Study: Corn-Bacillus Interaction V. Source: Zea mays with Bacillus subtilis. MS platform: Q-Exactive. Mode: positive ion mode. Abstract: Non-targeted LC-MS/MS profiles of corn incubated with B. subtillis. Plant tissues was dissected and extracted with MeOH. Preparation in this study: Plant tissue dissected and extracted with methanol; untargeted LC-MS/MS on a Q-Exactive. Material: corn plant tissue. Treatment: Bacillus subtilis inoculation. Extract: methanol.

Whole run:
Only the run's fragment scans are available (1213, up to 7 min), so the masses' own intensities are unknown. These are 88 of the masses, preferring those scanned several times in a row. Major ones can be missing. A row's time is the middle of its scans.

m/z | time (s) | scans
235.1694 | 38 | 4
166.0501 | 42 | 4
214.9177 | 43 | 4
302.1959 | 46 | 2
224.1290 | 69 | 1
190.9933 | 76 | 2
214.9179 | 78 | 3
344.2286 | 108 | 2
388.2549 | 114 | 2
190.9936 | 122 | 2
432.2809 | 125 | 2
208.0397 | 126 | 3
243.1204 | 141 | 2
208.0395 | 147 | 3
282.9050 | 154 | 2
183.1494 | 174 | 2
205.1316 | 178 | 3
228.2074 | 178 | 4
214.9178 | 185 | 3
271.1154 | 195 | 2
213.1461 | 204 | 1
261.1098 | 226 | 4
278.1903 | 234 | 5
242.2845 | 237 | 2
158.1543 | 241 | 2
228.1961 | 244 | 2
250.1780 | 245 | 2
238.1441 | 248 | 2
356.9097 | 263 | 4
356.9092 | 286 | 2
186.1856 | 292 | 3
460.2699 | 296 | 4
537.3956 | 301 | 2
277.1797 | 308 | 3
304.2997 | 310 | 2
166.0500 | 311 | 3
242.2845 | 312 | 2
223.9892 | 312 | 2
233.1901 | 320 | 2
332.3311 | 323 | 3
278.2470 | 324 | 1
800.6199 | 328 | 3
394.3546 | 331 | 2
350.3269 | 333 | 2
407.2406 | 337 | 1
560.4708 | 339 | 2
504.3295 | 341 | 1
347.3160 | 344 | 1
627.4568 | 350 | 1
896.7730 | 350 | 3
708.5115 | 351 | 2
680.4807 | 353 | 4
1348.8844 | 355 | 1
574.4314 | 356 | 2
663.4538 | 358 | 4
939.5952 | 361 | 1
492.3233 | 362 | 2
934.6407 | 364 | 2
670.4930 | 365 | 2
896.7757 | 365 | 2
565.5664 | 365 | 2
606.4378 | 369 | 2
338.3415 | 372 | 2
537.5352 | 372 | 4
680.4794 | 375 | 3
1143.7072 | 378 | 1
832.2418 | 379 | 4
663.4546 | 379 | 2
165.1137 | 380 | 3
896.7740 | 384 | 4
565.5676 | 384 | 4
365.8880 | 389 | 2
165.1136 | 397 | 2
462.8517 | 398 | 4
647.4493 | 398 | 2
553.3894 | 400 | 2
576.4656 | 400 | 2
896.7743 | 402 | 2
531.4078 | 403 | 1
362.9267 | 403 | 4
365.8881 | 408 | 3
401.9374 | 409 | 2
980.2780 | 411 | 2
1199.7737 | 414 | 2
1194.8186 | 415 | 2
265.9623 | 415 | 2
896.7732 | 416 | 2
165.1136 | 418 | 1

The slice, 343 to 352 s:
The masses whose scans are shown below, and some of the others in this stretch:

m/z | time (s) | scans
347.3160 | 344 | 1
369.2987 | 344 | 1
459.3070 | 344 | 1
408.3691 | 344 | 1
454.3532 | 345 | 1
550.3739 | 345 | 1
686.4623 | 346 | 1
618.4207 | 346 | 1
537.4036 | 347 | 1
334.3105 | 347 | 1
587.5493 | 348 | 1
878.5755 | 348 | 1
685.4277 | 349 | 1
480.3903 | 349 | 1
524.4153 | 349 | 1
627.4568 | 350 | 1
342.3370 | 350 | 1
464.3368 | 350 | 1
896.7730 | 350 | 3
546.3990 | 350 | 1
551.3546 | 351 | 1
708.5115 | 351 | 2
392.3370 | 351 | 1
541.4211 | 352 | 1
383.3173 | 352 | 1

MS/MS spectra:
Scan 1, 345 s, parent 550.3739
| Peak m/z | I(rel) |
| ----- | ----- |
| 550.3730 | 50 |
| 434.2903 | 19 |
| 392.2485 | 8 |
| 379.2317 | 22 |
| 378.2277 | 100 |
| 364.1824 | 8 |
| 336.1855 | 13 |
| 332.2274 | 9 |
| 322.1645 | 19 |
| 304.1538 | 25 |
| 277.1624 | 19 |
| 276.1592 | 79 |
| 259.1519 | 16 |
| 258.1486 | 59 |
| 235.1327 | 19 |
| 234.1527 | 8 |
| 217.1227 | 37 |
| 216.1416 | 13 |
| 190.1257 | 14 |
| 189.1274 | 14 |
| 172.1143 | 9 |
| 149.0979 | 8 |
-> Best ion formula, uncertain: C31H52NO7+. A better scan would help confirm this. Estimated probability 0.80.
Peaks:
- m/z 189.1274 C13H17O+
- m/z 217.1227 C14H17O2+
- m/z 235.1327 C14H19O3+
- m/z 258.1486 C16H20NO2+
- m/z 276.1592 C16H22NO3+
- m/z 304.1538 C17H22NO4+
- m/z 322.1645 C17H24NO5+
- m/z 378.2277 C21H32NO5+
- m/z 434.2903 C25H40NO5+
- m/z 550.3730 C31H52NO7+ precursor

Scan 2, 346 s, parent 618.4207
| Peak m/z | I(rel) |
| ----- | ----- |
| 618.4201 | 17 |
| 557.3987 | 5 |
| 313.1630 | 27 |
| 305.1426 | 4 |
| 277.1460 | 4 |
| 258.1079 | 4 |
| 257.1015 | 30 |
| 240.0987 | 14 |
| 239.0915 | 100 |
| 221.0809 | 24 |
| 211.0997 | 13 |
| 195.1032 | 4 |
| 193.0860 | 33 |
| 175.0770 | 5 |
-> Likely formula C32H56O10 ([M+NH4]+, ion C32H60NO10+). A better scan would help confirm this. Estimated probability 0.70.
Peaks:
- m/z 193.0860 C11H13O3+
- m/z 211.0997 C14H13NO+•
- m/z 221.0809 C12H13O4+
- m/z 239.0915 C12H15O5+
- m/z 240.0987 C12H16O5+•
- m/z 257.1015 C12H17O6+
- m/z 618.4201 C32H60NO10+ precursor

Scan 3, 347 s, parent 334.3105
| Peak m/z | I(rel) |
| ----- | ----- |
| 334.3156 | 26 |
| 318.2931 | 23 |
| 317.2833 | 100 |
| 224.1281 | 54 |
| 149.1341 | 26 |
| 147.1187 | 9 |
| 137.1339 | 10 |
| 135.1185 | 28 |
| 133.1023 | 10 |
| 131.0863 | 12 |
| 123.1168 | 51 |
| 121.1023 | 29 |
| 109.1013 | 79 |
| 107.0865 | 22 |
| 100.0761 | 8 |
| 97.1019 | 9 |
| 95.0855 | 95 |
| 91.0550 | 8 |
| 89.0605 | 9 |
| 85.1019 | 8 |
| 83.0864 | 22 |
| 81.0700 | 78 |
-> Best ion formula, uncertain: C22H40NO+. Estimated probability 0.80.
Peaks:
- m/z 81.0700 C6H9+
- m/z 83.0864 C6H11+
- m/z 85.1019 C6H13+
- m/z 91.0550 C7H7+
- m/z 95.0855 C7H11+
- m/z 97.1019 C7H13+
- m/z 100.0761 C5H10NO+
- m/z 107.0865 C8H11+
- m/z 109.1013 C8H13+
- m/z 123.1168 C9H15+
- m/z 131.0863 C10H11+
- m/z 317.2833 C22H37O+ (NH3 lost)

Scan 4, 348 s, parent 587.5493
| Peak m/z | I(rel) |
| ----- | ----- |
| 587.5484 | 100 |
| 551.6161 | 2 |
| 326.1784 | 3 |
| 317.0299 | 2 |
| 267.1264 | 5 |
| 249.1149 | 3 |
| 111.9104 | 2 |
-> The ion is C36H72N2NaO2+. This ion alone may not settle the call.

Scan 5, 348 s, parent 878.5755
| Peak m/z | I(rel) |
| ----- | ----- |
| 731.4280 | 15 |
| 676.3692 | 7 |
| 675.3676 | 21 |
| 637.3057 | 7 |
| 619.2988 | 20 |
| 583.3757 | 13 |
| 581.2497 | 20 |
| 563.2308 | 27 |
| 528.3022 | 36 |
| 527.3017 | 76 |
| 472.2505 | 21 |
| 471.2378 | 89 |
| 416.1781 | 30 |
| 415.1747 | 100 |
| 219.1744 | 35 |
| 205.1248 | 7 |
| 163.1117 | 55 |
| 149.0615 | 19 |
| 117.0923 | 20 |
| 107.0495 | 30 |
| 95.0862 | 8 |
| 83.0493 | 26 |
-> Likely formula C52H76O10 ([M+NH4]+, ion C52H80NO10+). A better scan would help confirm this. Estimated probability 0.70.
Peaks:
- m/z 83.0493 C5H7O+
- m/z 95.0862 C7H11+
- m/z 107.0495 C7H7O+
- m/z 163.1117 C11H15O+
- m/z 219.1744 C15H23O+
- m/z 415.1747 C23H27O7+
- m/z 471.2378 C27H35O7+
- m/z 527.3017 C31H43O7+

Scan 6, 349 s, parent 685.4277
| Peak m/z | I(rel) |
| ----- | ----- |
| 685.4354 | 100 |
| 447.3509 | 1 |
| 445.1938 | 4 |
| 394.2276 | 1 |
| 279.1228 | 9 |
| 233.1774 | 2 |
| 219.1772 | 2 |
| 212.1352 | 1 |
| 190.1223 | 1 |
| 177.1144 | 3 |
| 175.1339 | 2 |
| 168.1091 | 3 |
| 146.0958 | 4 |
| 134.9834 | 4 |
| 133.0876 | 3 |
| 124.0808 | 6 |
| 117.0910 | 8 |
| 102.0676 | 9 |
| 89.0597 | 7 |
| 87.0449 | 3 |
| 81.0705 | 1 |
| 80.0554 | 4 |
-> Unassigned.

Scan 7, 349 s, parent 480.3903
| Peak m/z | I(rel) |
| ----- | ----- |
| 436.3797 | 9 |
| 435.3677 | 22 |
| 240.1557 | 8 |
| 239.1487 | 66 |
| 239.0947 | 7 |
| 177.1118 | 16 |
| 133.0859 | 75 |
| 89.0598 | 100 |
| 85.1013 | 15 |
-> Best ion formula, uncertain: C25H54NO7+. Estimated probability 0.66.
Peaks:
- m/z 85.1013 C6H13+
- m/z 239.1487 C10H23O6+
- m/z 435.3677 C24H51O6+ (CH3NO lost)

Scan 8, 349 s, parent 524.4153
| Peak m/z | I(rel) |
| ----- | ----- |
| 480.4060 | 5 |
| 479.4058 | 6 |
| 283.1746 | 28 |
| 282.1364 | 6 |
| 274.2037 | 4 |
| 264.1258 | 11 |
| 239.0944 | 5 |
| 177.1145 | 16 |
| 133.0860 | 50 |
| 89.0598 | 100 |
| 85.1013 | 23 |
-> Likely formula C27H54O8 ([M+NH4]+, ion C27H58NO8+). Estimated probability 0.72.
Peaks:
- m/z 85.1013 C6H13+
- m/z 283.1746 C12H27O7+

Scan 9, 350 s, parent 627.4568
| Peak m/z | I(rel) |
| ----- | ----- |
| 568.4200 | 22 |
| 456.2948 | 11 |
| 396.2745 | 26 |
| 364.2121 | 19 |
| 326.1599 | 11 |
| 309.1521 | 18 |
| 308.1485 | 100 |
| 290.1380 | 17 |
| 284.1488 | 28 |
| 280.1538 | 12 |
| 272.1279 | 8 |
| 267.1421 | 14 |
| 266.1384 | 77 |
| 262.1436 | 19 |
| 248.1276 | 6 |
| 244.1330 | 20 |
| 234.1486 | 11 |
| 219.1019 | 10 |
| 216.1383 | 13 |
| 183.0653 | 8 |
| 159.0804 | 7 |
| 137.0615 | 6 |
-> Best ion formula, uncertain: C34H63N2O8+. Estimated probability 0.56.
Peaks:
- m/z 159.0804 C11H11O+
- m/z 183.0653 C9H11O4+
- m/z 216.1383 C14H18NO+
- m/z 219.1019 C13H15O3+
- m/z 234.1486 C14H20NO2+
- m/z 244.1330 C15H18NO2+
- m/z 248.1276 C14H18NO3+
- m/z 262.1436 C15H20NO3+
- m/z 266.1384 C14H20NO4+
- m/z 272.1279 C16H18NO3+
- m/z 280.1538 C15H22NO4+
- m/z 284.1488 C14H22NO5+
- m/z 290.1380 C16H20NO4+
- m/z 308.1485 C16H22NO5+
- m/z 326.1599 C16H24NO6+
- m/z 396.2745 C22H38NO5+
- m/z 456.2948 C24H42NO7+
- m/z 568.4200 C32H58NO7+ (C2H5NO lost)

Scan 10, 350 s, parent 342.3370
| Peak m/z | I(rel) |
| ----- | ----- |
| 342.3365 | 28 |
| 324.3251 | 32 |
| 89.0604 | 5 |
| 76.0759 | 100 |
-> [M+H]+ of C21H43NO2; a weak lead is N-(2-hydroxypropyl)octadecanamide, CCCCCCCCCCCCCCCCCC(=O)NCC(C)O or something close to it. Estimated probability 0.57. Likely class: Fatty Acyls.
Peaks:
- m/z 76.0759 C3H10NO+
- m/z 342.3365 C21H44NO2+ precursor

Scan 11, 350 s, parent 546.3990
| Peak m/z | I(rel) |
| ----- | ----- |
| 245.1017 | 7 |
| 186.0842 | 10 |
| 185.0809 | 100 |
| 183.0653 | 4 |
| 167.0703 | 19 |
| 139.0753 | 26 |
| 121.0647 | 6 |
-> Best ion formula, uncertain: C27H57NNaO8+. This ion alone may not settle the call. Estimated probability 0.81.
Peaks:
- m/z 121.0647 C8H9O+
- m/z 139.0753 C8H11O2+
- m/z 167.0703 C9H11O3+
- m/z 183.0653 C9H11O4+
- m/z 185.0809 C9H13O4+
- m/z 245.1017 C11H17O6+

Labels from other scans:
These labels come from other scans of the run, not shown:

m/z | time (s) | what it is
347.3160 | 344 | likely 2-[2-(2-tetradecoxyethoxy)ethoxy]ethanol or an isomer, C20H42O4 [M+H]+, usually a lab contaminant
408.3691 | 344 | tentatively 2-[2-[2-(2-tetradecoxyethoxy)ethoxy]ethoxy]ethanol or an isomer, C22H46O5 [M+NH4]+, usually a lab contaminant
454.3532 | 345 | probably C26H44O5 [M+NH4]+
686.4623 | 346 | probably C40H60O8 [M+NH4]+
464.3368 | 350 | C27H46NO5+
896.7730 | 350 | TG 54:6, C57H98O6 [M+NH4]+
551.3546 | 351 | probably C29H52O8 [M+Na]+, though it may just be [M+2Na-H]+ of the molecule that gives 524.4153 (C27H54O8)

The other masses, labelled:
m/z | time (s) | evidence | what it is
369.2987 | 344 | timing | probably [M+Na]+ of the molecule that gives 347.3160 (likely 2-[2-(2-tetradecoxyethoxy)ethoxy]ethanol or an isomer), usually a lab contaminant
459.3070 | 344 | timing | probably [M+Na]+ of the molecule that gives 454.3532 (C26H44O5)
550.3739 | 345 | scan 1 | tentatively C31H52NO7+
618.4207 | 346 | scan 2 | probably C32H56O10 [M+NH4]+
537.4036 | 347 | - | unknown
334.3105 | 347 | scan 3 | tentatively C22H40NO+
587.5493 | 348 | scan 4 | probably C36H72N2NaO2+
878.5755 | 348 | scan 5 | probably C52H76O10 [M+NH4]+
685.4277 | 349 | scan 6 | unknown
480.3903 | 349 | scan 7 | tentatively C25H54NO7+
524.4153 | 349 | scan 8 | probably C27H54O8 [M+NH4]+
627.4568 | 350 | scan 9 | tentatively C34H63N2O8+
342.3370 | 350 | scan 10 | tentatively N-(2-hydroxypropyl)octadecanamide or an isomer, C21H43NO2 [M+H]+
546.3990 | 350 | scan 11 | tentatively C27H57NNaO8+
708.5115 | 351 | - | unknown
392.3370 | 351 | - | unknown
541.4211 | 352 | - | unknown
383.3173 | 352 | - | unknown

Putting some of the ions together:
- At 344 s, 2 masses probably come from one molecule, likely 2-[2-(2-tetradecoxyethoxy)ethoxy]ethanol or an isomer (C20H42O4), usually a lab contaminant: 347.3160 [M+H]+ and 369.2987 [M+Na]+.
- At 345 s, 2 masses probably come from one molecule, C26H44O5: 454.3532 [M+NH4]+ and 459.3070 [M+Na]+.